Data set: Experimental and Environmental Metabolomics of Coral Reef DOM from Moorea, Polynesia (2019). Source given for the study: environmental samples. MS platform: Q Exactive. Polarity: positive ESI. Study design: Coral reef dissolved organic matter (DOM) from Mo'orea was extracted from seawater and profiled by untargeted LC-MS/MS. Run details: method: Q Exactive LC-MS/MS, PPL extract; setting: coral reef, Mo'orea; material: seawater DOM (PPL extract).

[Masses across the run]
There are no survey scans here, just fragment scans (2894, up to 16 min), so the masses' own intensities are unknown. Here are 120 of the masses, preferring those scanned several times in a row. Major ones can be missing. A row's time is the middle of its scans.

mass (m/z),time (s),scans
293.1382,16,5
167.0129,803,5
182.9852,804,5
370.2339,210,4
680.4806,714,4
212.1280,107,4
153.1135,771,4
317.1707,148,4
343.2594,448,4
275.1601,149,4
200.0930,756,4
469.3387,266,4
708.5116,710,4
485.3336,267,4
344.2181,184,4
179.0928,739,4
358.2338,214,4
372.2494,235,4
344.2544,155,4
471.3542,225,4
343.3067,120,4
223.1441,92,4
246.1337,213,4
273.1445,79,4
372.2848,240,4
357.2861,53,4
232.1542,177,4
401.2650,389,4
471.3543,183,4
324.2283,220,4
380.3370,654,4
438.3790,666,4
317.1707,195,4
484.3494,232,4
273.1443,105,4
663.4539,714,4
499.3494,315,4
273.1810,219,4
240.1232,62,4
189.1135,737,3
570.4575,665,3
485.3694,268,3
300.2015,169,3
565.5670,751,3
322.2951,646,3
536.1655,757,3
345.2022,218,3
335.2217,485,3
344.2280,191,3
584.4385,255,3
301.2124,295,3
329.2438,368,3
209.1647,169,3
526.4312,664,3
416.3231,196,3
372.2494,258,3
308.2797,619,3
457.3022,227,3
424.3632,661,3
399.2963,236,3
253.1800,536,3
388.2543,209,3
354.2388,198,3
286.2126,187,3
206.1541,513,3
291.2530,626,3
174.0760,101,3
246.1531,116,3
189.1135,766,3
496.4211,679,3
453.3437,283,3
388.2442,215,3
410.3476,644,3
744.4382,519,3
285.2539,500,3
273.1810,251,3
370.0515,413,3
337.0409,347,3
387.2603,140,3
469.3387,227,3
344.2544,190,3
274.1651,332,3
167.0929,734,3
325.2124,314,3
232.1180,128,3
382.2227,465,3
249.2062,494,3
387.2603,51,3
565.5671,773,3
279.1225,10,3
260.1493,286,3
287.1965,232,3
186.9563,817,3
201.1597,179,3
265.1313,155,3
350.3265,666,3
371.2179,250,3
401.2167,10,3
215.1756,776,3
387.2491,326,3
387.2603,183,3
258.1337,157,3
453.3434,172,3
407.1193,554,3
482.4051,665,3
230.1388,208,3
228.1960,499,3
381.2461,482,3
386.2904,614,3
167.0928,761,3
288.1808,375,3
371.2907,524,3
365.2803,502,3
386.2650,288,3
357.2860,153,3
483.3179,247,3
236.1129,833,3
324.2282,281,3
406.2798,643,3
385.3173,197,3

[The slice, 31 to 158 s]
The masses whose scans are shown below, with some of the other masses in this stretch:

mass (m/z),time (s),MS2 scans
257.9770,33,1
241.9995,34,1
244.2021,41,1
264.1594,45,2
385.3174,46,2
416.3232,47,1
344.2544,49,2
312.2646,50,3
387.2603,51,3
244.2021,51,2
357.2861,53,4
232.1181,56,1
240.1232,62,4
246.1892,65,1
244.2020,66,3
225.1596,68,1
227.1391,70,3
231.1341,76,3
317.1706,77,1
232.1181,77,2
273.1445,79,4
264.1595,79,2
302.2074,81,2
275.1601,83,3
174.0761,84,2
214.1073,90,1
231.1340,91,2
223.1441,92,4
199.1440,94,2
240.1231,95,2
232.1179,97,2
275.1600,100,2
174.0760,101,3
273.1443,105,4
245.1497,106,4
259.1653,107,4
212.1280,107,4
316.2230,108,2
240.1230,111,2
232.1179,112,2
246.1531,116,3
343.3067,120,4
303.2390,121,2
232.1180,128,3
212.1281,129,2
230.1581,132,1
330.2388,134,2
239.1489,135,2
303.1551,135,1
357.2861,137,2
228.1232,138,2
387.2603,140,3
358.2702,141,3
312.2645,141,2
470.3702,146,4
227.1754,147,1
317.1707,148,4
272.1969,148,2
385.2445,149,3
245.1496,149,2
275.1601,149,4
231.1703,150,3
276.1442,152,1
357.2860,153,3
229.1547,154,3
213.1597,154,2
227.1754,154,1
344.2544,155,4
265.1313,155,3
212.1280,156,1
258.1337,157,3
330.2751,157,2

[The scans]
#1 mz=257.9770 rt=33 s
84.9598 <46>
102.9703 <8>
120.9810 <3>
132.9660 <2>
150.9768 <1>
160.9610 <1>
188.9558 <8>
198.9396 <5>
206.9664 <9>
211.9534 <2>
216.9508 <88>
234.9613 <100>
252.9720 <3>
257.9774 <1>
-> Reads as inorganic or metal-containing ion.

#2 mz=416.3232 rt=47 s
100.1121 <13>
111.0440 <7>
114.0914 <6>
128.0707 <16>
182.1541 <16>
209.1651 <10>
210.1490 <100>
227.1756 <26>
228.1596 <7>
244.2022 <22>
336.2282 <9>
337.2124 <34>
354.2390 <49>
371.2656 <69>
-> Losses from the precursor: C2H7N to 371.2656. Low-mass fragments fit 114.0914 C6H12NO+, 111.0440 C6H7O2+, 100.1121 C6H14N+. Formula: undetermined. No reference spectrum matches.

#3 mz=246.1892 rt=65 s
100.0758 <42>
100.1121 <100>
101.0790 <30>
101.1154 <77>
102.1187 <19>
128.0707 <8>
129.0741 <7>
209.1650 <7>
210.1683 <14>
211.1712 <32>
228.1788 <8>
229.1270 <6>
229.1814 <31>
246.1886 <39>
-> Losses from the precursor: 2 H2O to 210.1683. Low-mass fragments fit 100.1121 C6H14N+, 100.0758 C5H10NO+. Formula: undetermined. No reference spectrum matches.

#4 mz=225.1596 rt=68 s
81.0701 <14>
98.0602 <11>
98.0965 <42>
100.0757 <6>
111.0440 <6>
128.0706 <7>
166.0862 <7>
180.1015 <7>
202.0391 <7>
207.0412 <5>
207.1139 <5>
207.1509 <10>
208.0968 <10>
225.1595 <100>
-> C12H21N2O2+; most likely C12H20N2O2 as [M+H]+. No structure assigned.
Fragment ions: 81.0701 C6H9+ (loss of C6H12N2O2) | 98.0602 C5H8NO+ (loss of C7H13NO) | 98.0965 C6H12N+ (loss of C6H9NO2) | 100.0757 C5H10NO+ (loss of C7H11NO) | 111.0440 C6H7O2+ (loss of C6H14N2) | 166.0862 C9H12NO2+ (loss of C3H9N) | 180.1015 C10H14NO2+ (loss of C2H7N) | 225.1595 precursor

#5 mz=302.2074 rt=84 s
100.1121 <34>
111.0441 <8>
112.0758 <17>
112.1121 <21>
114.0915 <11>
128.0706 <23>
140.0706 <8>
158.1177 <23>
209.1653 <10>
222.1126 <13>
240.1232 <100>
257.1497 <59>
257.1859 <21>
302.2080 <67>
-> Ion formula probably C14H28N3O4+. This spectrum alone may not be enough to confirm it.
Fragment ions: 100.1121 C6H14N+ | 111.0441 C6H7O2+ (loss of C8H21N3O2) | 112.0758 C6H10NO+ (loss of C8H18N2O3) | 112.1121 C7H14N+ (loss of C7H14N2O4) | 114.0915 C6H12NO+ (loss of C8H16N2O3) | 140.0706 C7H10NO2+ (loss of C7H18N2O2) | 158.1177 C8H16NO2+ (loss of C6H12N2O2) | 209.1653 C12H21N2O+ (loss of C2H7NO3) | 257.1497 C12H21N2O4+ (loss of C2H7N) | 257.1859 C13H25N2O3+ (loss of CH3NO) | 302.2080 precursor

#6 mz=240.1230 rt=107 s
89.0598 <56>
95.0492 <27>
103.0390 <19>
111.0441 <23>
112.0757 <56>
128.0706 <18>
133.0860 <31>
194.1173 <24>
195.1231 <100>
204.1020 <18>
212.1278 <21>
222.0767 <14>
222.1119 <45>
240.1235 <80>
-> Ion formula C12H18NO4+; adduct and structure open.
Fragment ions: 89.0598 C4H9O2+ (loss of C8H9NO2) | 95.0492 C6H7O+ (loss of C6H11NO3) | 103.0390 C4H7O3+ (loss of C8H11NO) | 111.0441 C6H7O2+ (loss of C6H11NO2) | 112.0757 C6H10NO+ (loss of C6H8O3) | 133.0860 C6H13O3+ (loss of C6H5NO) | 194.1173 C11H16NO2+ (loss of CH2O2) | 204.1020 C12H14NO2+ (loss of 2 H2O) | 212.1278 C11H18NO3+ (loss of CO) | 222.1119 C12H16NO3+ (loss of H2O) | 240.1235 precursor

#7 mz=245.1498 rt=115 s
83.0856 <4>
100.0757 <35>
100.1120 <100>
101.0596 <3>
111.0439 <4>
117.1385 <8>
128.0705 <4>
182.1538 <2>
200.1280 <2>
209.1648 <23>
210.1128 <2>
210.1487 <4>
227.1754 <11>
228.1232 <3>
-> Ion formula C11H21N2O4+; adduct and structure open.
Fragment ions: 83.0856 C6H11+ (loss of C5H10N2O4) | 100.0757 C5H10NO+ (loss of C6H11NO3) | 100.1120 C6H14N+ (loss of C5H7NO4) | 117.1385 C6H17N2+ (loss of C5H4O4)

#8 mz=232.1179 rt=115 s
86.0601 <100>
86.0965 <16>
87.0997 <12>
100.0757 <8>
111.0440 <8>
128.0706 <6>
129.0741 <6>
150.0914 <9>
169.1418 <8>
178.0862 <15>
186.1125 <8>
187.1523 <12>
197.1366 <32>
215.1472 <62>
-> C10H18NO5+; most likely C10H17NO5 as [M+H]+. No structure assigned. Likely class: Carboxylic acids and derivatives.
Fragment ions: 86.0601 C4H8NO+ (loss of C6H10O4) | 86.0965 C5H12N+ (loss of C5H6O5) | 100.0757 C5H10NO+ (loss of C5H8O4) | 111.0440 C6H7O2+ (loss of C4H11NO3) | 150.0914 C9H12NO+ | 178.0862 C10H12NO2+ (loss of 3 H2O) | 186.1125 C9H16NO3+ (loss of CH2O2)

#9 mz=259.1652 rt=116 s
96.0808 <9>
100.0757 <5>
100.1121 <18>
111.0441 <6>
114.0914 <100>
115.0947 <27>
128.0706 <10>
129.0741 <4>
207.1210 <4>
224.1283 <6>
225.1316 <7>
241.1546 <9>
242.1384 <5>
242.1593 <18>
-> C12H23N2O4+; most likely C12H22N2O4 as [M+H]+. No structure assigned.
Fragment ions: 96.0808 C6H10N+ (loss of C6H13NO4) | 100.0757 C5H10NO+ (loss of C7H13NO3) | 100.1121 C6H14N+ (loss of C6H9NO4) | 111.0441 C6H7O2+ (loss of C6H16N2O2) | 114.0914 C6H12NO+ (loss of C6H11NO3) | 224.1283 C12H18NO3+ (loss of H2O + NH3) | 241.1546 C12H21N2O3+ (loss of H2O) | 242.1384 C12H20NO4+ (loss of NH3)

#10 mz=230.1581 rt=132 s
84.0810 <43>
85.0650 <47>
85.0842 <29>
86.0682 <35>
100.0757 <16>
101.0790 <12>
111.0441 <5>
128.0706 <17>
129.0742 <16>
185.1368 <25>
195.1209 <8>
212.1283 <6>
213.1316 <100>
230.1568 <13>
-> Ion formula C11H21N2O3+; adduct and structure open. The selected precursor is its M+1 isotope peak.

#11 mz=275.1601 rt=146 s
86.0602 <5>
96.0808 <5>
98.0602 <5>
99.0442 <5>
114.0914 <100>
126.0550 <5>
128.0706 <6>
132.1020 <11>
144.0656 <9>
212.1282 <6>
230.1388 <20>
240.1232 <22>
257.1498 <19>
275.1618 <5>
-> C12H23N2O5+; most likely C12H22N2O5 as [M+H]+. No structure assigned.
Fragment ions: 86.0602 C4H8NO+ (loss of C8H15NO4) | 96.0808 C6H10N+ (loss of C6H13NO5) | 98.0602 C5H8NO+ (loss of C7H15NO4) | 99.0442 C5H7O2+ (loss of C7H16N2O3) | 114.0914 C6H12NO+ (loss of C6H11NO4) | 126.0550 C6H8NO2+ (loss of C6H15NO3) | 132.1020 C6H14NO2+ (loss of C6H9NO3) | 144.0656 C6H10NO3+ (loss of C6H13NO2) | 212.1282 C11H18NO3+ (loss of CH5NO2) | 230.1388 C11H20NO4+ (loss of CH3NO) | 240.1232 C12H18NO4+ (loss of H2O + NH3) | 257.1498 C12H21N2O4+ (loss of H2O) | 275.1618 precursor

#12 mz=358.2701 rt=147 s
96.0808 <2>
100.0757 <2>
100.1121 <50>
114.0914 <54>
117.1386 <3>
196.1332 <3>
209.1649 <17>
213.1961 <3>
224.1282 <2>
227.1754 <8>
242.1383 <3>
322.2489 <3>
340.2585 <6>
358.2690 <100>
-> C18H36N3O4+; most likely C18H35N3O4 as [M+H]+. No structure assigned. Likely class: Fatty Acyls.
Ranked candidates for C18H35N3O4 [M+H]+: 6% 6-[6-(6-aminohexanoylamino)hexanoylamino]hexanoic acid, NCCCCCC(=O)NCCCCCC(=O)NCCCCCC(=O)O | 5% NCCCCCCNC(=O)CCCCC(=O)NCCCCCC(=O)O (in silico) | 89% something else
Fragment ions: 96.0808 C6H10N+ | 100.0757 C5H10NO+ | 100.1121 C6H14N+ | 114.0914 C6H12NO+ | 117.1386 C6H17N2+ | 196.1332 C11H18NO2+ (loss of C7H18N2O2) | 209.1649 C12H21N2O+ (loss of C6H15NO3) | 213.1961 C12H25N2O+ (loss of C6H11NO3) | 227.1754 C12H23N2O2+ (loss of C6H13NO2) | 242.1383 C12H20NO4+ (loss of C6H16N2) | 322.2489 C18H32N3O2+ (loss of 2 H2O) | 358.2690 precursor

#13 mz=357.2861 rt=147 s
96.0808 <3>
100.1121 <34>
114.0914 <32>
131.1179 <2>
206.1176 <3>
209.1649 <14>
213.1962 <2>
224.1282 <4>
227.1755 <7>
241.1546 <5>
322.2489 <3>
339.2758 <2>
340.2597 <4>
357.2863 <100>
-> C18H37N4O3+; most likely C18H36N4O3 as [M+H]+. No structure assigned.
Fragment ions: 96.0808 C6H10N+ | 100.1121 C6H14N+ | 114.0914 C6H12NO+ | 131.1179 C6H15N2O+ | 209.1649 C12H21N2O+ (loss of C6H16N2O2) | 213.1962 C12H25N2O+ (loss of C6H12N2O2) | 227.1755 C12H23N2O2+ (loss of C6H14N2O) | 241.1546 C12H21N2O3+ (loss of C6H16N2) | 322.2489 C18H32N3O2+ (loss of H2O + NH3) | 339.2758 C18H35N4O2+ (loss of H2O) | 340.2597 C18H34N3O3+ (loss of NH3) | 357.2863 precursor

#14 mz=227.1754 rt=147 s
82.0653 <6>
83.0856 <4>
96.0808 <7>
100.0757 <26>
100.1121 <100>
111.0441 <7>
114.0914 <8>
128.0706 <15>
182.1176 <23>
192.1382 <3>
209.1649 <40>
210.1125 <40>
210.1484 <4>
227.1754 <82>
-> Ion formula C12H23N2O2+; adduct and structure open.
Ranked candidates for C12H22N2O2 [M+H]+: 18% 1,8-diazacyclotetradecane-2,7-dione, O=C1CCCCC(=O)NCCCCCCN1 | 82% something else
Fragment ions: 82.0653 C5H8N+ (loss of C7H15NO2) | 83.0856 C6H11+ (loss of C6H12N2O2) | 96.0808 C6H10N+ (loss of C6H13NO2) | 100.0757 C5H10NO+ (loss of C7H13NO) | 100.1121 C6H14N+ (loss of C6H9NO2) | 111.0441 C6H7O2+ (loss of C6H16N2) | 114.0914 C6H12NO+ (loss of C6H11NO) | 182.1176 C10H16NO2+ (loss of C2H7N) | 209.1649 C12H21N2O+ (loss of H2O) | 227.1754 precursor

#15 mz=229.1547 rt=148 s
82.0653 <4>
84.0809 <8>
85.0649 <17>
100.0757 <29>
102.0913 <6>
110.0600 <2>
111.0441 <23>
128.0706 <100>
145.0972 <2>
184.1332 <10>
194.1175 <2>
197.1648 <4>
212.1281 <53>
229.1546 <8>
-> Ion formula C11H21N2O3+; adduct and structure open.
Fragment ions: 84.0809 C5H10N+ (loss of C6H11NO3) | 85.0649 C5H9O+ (loss of C6H12N2O2) | 100.0757 C5H10NO+ (loss of C6H11NO2) | 102.0913 C5H12NO+ (loss of C6H9NO2) | 111.0441 C6H7O2+ (loss of C5H14N2O) | 184.1332 C10H18NO2+ (loss of CH3NO) | 212.1281 C11H18NO3+ (loss of NH3) | 229.1546 precursor

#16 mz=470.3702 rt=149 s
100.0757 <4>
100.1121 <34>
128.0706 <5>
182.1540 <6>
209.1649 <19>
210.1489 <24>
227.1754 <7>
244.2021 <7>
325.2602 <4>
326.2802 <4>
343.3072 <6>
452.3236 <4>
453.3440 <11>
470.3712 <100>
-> C24H48N5O4+; most likely C24H47N5O4 as [M+H]+. No structure assigned.
Fragment ions: 100.0757 C5H10NO+ | 100.1121 C6H14N+ | 182.1540 C11H20NO+ | 209.1649 C12H21N2O+ | 210.1489 C12H20NO2+ | 227.1754 C12H23N2O2+ | 244.2021 C12H26N3O2+ | 325.2602 C17H33N4O2+ (loss of C7H15NO2) | 326.2802 C18H36N3O2+ (loss of C6H12N2O2) | 343.3072 C18H39N4O2+ (loss of C6H9NO2) | 453.3440 C24H45N4O4+ (loss of NH3) | 470.3712 precursor

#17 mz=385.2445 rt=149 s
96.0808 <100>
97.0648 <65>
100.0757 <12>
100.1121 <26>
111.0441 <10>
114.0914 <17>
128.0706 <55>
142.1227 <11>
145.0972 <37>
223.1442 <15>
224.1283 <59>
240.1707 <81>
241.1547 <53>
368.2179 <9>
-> C18H33N4O5+; most likely C18H32N4O5 as [M+H]+. No structure assigned.
Fragment ions: 96.0808 C6H10N+ | 97.0648 C6H9O+ | 100.0757 C5H10NO+ | 100.1121 C6H14N+ | 111.0441 C6H7O2+ | 114.0914 C6H12NO+ | 142.1227 C8H16NO+ | 145.0972 C6H13N2O2+ | 223.1442 C12H19N2O2+ (loss of C6H14N2O3) | 224.1283 C12H18NO3+ (loss of C6H15N3O2) | 240.1707 C12H22N3O2+ (loss of C6H11NO3) | 241.1547 C12H21N2O3+ (loss of C6H12N2O2) | 368.2179 C18H30N3O5+ (loss of NH3)

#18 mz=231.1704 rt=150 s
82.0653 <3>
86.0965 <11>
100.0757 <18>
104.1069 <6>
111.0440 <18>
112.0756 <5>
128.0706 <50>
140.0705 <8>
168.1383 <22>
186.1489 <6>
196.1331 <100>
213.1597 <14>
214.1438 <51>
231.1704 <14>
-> C11H23N2O3+; most likely C11H22N2O3 as [M+H]+. No structure assigned. Likely class: Fatty Acyls.
Ranked candidates for C11H22N2O3 [M+H]+: 14% NC(=O)CCCCC(=O)NCCCCCO (in silico) | 86% something else
Fragment ions: 86.0965 C5H12N+ (loss of C6H11NO3) | 100.0757 C5H10NO+ (loss of C6H13NO2) | 104.1069 C5H14NO+ (loss of C6H9NO2) | 111.0440 C6H7O2+ | 112.0756 C6H10NO+ (loss of C5H13NO2) | 168.1383 C10H18NO+ (loss of CH5NO2) | 186.1489 C10H20NO2+ (loss of CH3NO) | 196.1331 C11H18NO2+ (loss of H2O + NH3) | 213.1597 C11H21N2O2+ (loss of H2O) | 214.1438 C11H20NO3+ (loss of NH3) | 231.1704 precursor

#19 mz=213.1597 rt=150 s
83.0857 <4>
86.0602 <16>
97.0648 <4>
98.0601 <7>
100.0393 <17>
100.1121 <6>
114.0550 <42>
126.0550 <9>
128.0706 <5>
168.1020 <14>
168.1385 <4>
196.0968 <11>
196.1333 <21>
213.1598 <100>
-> Ion formula C11H21N2O2+; adduct and structure open.
Fragment ions: 83.0857 C6H11+ (loss of C5H10N2O2) | 86.0602 C4H8NO+ (loss of C7H13NO) | 97.0648 C6H9O+ (loss of C5H12N2O) | 98.0601 C5H8NO+ (loss of C6H13NO) | 100.0393 C4H6NO2+ (loss of C7H15N) | 100.1121 C6H14N+ (loss of C5H7NO2) | 114.0550 C5H8NO2+ (loss of C6H13N) | 126.0550 C6H8NO2+ (loss of C5H13N) | 168.1020 C9H14NO2+ (loss of C2H7N) | 168.1385 C10H18NO+ (loss of CH3NO) | 196.1333 C11H18NO2+ (loss of NH3) | 213.1598 precursor

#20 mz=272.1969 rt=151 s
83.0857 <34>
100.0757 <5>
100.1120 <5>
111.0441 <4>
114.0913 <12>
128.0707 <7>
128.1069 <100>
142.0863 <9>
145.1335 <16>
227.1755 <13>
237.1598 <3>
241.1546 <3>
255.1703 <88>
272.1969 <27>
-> Ion formula C13H26N3O3+; adduct and structure open. Likely class: Carboxylic acids and derivatives.
Fragment ions: 83.0857 C6H11+ (loss of C7H15N3O3) | 100.0757 C5H10NO+ (loss of C8H16N2O2) | 100.1120 C6H14N+ (loss of C7H12N2O3) | 114.0913 C6H12NO+ (loss of C7H14N2O2) | 128.1069 C7H14NO+ (loss of C6H12N2O2) | 142.0863 C7H12NO2+ (loss of C6H14N2O) | 145.1335 C7H17N2O+ (loss of C6H9NO2) | 227.1755 C12H23N2O2+ (loss of CH3NO) | 255.1703 C13H23N2O3+ (loss of NH3) | 272.1969 precursor

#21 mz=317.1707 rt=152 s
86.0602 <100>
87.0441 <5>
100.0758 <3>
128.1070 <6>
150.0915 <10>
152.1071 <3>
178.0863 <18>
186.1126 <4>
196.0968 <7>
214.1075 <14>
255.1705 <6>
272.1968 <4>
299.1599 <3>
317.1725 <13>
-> C14H25N2O6+; most likely C14H24N2O6 as [M+H]+. No structure assigned. Likely class: Carboxylic acids and derivatives.
Ranked candidates for C14H24N2O6 [M+H]+: 53% 4-{5-[(3-carboxypropyl)carbamoyl]pentanamido}butanoic acid, O=C(O)CCCNC(=O)CCCCC(=O)NCCCC(=O)O | 47% something else
Fragment ions: 86.0602 C4H8NO+ | 87.0441 C4H7O2+ | 128.1070 C7H14NO+ (loss of C7H11NO5) | 150.0915 C9H12NO+ (loss of C5H13NO5) | 196.0968 C10H14NO3+ (loss of C4H11NO3) | 214.1075 C10H16NO4+ (loss of C4H9NO2) | 255.1705 C13H23N2O3+ (loss of CH2O3) | 317.1725 precursor

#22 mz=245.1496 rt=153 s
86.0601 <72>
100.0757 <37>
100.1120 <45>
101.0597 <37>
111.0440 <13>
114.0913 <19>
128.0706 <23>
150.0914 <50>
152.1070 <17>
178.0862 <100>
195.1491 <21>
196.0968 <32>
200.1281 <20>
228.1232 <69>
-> Ion formula C11H21N2O4+; adduct and structure open.
Fragment ions: 86.0601 C4H8NO+ (loss of C7H13NO3) | 100.0757 C5H10NO+ (loss of C6H11NO3) | 100.1120 C6H14N+ (loss of C5H7NO4) | 101.0597 C5H9O2+ (loss of C6H12N2O2) | 111.0440 C6H7O2+ (loss of C5H14N2O2) | 114.0913 C6H12NO+ (loss of C5H9NO3) | 150.0914 C9H12NO+ | 152.1070 C9H14NO+ (loss of C2H7NO3) | 178.0862 C10H12NO2+ | 196.0968 C10H14NO3+ | 200.1281 C10H18NO3+ (loss of CH3NO) | 228.1232 C11H18NO4+ (loss of NH3)

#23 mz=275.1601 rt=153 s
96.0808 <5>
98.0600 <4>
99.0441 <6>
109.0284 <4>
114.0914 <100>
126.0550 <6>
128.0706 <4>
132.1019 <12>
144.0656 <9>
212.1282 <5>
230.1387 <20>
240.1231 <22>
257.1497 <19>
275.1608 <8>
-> C12H23N2O5+; most likely C12H22N2O5 as [M+H]+. No structure assigned.
Fragment ions: 96.0808 C6H10N+ (loss of C6H13NO5) | 99.0441 C5H7O2+ (loss of C7H16N2O3) | 114.0914 C6H12NO+ (loss of C6H11NO4) | 126.0550 C6H8NO2+ (loss of C6H15NO3) | 132.1019 C6H14NO2+ (loss of C6H9NO3) | 144.0656 C6H10NO3+ (loss of C6H13NO2) | 212.1282 C11H18NO3+ (loss of CH5NO2) | 230.1387 C11H20NO4+ (loss of CH3NO) | 240.1231 C12H18NO4+ (loss of H2O + NH3) | 257.1497 C12H21N2O4+ (loss of H2O) | 275.1608 precursor

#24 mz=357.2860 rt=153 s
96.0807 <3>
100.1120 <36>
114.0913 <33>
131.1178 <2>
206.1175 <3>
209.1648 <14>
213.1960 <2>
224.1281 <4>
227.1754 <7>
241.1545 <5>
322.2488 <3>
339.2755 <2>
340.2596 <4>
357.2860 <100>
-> C18H37N4O3+; most likely C18H36N4O3 as [M+H]+. No structure assigned.
Fragment ions: 96.0807 C6H10N+ | 100.1120 C6H14N+ | 114.0913 C6H12NO+ | 131.1178 C6H15N2O+ | 209.1648 C12H21N2O+ (loss of C6H16N2O2) | 213.1960 C12H25N2O+ (loss of C6H12N2O2) | 227.1754 C12H23N2O2+ (loss of C6H14N2O) | 241.1545 C12H21N2O3+ (loss of C6H16N2) | 322.2488 C18H32N3O2+ (loss of H2O + NH3) | 339.2755 C18H35N4O2+ (loss of H2O) | 340.2596 C18H34N3O3+ (loss of NH3) | 357.2860 precursor

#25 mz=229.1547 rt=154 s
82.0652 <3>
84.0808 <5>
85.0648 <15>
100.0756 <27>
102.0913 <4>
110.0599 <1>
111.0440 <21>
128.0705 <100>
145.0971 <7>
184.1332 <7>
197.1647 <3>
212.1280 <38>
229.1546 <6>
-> Ion formula C11H21N2O3+; adduct and structure open.
Fragment ions: 84.0808 C5H10N+ (loss of C6H11NO3) | 85.0648 C5H9O+ (loss of C6H12N2O2) | 100.0756 C5H10NO+ (loss of C6H11NO2) | 111.0440 C6H7O2+ (loss of C5H14N2O) | 145.0971 C6H13N2O2+ (loss of C5H8O) | 184.1332 C10H18NO2+ (loss of CH3NO) | 212.1280 C11H18NO3+ (loss of NH3) | 229.1546 precursor

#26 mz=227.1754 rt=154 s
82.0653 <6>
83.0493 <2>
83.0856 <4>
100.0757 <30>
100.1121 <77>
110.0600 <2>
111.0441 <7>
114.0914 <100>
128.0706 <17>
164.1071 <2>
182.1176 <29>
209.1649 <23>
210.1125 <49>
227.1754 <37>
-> Ion formula C12H23N2O2+; adduct and structure open.
Fragment ions: 82.0653 C5H8N+ (loss of C7H15NO2) | 100.0757 C5H10NO+ (loss of C7H13NO) | 100.1121 C6H14N+ (loss of C6H9NO2) | 111.0441 C6H7O2+ (loss of C6H16N2) | 114.0914 C6H12NO+ (loss of C6H11NO) | 182.1176 C10H16NO2+ (loss of C2H7N) | 209.1649 C12H21N2O+ (loss of H2O) | 227.1754 precursor

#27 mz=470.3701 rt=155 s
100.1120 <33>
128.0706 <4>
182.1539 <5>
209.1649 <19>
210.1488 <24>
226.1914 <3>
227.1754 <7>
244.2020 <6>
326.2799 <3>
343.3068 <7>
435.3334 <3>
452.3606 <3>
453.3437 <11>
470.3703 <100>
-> C24H48N5O4+; most likely C24H47N5O4 as [M+H]+. No structure assigned.
Fragment ions: 100.1120 C6H14N+ | 182.1539 C11H20NO+ | 209.1649 C12H21N2O+ | 210.1488 C12H20NO2+ | 226.1914 C12H24N3O+ | 227.1754 C12H23N2O2+ | 244.2020 C12H26N3O2+ | 326.2799 C18H36N3O2+ (loss of C6H12N2O2) | 343.3068 C18H39N4O2+ (loss of C6H9NO2) | 435.3334 C24H43N4O3+ (loss of H2O + NH3) | 452.3606 C24H46N5O3+ (loss of H2O) | 453.3437 C24H45N4O4+ (loss of NH3) | 470.3703 precursor

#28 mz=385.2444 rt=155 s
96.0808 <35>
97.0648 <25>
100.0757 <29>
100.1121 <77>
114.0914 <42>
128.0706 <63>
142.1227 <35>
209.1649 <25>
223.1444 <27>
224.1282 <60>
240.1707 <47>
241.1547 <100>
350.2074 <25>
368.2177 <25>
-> C18H33N4O5+; most likely C18H32N4O5 as [M+H]+. No structure assigned.
Fragment ions: 96.0808 C6H10N+ | 97.0648 C6H9O+ | 100.0757 C5H10NO+ | 100.1121 C6H14N+ | 114.0914 C6H12NO+ | 142.1227 C8H16NO+ | 209.1649 C12H21N2O+ (loss of C6H12N2O4) | 223.1444 C12H19N2O2+ (loss of C6H14N2O3) | 224.1282 C12H18NO3+ (loss of C6H15N3O2) | 240.1707 C12H22N3O2+ (loss of C6H11NO3) | 241.1547 C12H21N2O3+ (loss of C6H12N2O2) | 350.2074 C18H28N3O4+ (loss of H2O + NH3) | 368.2177 C18H30N3O5+ (loss of NH3)

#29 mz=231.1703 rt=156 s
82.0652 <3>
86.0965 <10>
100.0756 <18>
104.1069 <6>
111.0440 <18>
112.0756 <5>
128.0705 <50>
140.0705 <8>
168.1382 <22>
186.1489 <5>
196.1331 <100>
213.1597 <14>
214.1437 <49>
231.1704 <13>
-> C11H23N2O3+; most likely C11H22N2O3 as [M+H]+. No structure assigned. Likely class: Fatty Acyls.
Ranked candidates for C11H22N2O3 [M+H]+: 14% NC(=O)CCCCC(=O)NCCCCCO (in silico) | 86% something else
Fragment ions: 86.0965 C5H12N+ (loss of C6H11NO3) | 100.0756 C5H10NO+ (loss of C6H13NO2) | 104.1069 C5H14NO+ (loss of C6H9NO2) | 111.0440 C6H7O2+ | 112.0756 C6H10NO+ (loss of C5H13NO2) | 168.1382 C10H18NO+ (loss of CH5NO2) | 186.1489 C10H20NO2+ (loss of CH3NO) | 196.1331 C11H18NO2+ (loss of H2O + NH3) | 213.1597 C11H21N2O2+ (loss of H2O) | 214.1437 C11H20NO3+ (loss of NH3) | 231.1704 precursor

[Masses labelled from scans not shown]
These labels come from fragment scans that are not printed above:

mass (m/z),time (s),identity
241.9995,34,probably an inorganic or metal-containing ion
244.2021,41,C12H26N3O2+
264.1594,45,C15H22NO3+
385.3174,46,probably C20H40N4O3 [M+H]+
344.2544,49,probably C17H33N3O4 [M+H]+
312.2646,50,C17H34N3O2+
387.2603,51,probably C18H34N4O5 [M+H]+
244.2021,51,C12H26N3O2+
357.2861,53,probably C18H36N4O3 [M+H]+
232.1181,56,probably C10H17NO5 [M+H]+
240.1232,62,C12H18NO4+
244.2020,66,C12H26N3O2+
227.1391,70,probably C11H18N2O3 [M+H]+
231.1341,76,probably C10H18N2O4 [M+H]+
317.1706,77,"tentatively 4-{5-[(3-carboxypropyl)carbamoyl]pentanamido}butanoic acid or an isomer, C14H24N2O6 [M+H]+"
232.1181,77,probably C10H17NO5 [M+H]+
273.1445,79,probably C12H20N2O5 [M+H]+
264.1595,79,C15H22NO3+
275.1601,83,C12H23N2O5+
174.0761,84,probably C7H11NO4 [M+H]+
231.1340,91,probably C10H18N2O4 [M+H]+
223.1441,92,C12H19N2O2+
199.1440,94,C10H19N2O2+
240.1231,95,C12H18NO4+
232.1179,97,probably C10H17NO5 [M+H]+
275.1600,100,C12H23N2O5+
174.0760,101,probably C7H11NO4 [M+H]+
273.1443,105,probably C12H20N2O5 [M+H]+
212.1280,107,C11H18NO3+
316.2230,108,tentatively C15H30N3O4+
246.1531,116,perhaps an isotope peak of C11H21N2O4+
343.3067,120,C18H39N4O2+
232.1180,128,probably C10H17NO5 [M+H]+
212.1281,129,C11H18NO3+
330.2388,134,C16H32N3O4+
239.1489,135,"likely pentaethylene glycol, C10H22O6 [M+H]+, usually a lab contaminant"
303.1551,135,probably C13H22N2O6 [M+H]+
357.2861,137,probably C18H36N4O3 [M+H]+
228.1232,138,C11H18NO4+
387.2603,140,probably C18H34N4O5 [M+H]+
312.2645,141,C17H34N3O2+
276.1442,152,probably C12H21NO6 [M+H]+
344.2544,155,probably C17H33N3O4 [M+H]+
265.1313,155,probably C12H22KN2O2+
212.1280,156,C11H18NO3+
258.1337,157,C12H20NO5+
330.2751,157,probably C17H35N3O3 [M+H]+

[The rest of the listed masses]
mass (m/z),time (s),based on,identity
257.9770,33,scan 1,probably an inorganic or metal-containing ion
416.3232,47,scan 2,not assigned
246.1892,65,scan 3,not assigned
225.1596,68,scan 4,probably C12H20N2O2 [M+H]+
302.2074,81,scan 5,tentatively C14H28N3O4+
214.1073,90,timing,probably [M+H-NH3]+ of the molecule that gives 231.1340 (C10H18N2O4)
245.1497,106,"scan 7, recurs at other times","C11H21N2O4+ (perhaps background, or a peak's tail)"
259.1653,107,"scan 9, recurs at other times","probably C12H22N2O4 [M+H]+ (perhaps background, or a peak's tail)"
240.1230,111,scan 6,C12H18NO4+
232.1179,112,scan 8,probably C10H17NO5 [M+H]+
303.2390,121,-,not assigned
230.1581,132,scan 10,perhaps an isotope peak of C11H21N2O3+
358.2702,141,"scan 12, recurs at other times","probably C18H35N3O4 [M+H]+ (perhaps background, or a peak's tail)"
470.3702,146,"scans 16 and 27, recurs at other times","probably C24H47N5O4 [M+H]+ (perhaps background, or a peak's tail)"
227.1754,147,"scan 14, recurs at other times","C12H23N2O2+ (perhaps background, or a peak's tail)"
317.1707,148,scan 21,probably C14H24N2O6 [M+H]+
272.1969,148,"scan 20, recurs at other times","C13H26N3O3+ (perhaps background, or a peak's tail)"
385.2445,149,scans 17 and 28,probably C18H32N4O5 [M+H]+
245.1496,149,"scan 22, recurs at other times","C11H21N2O4+ (perhaps background, or a peak's tail)"
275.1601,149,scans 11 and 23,probably C12H22N2O5 [M+H]+
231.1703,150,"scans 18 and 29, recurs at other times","probably C11H22N2O3 [M+H]+ (perhaps background, or a peak's tail)"
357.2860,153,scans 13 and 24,probably C18H36N4O3 [M+H]+
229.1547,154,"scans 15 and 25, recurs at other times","C11H21N2O3+ (perhaps background, or a peak's tail)"
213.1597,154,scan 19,C11H21N2O2+
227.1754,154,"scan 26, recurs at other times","C12H23N2O2+ (perhaps background, or a peak's tail)"

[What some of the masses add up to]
- At 91 s, 2 masses probably come from one molecule, C10H18N2O4: 231.1340 [M+H]+ and 214.1073 [M+H-NH3]+.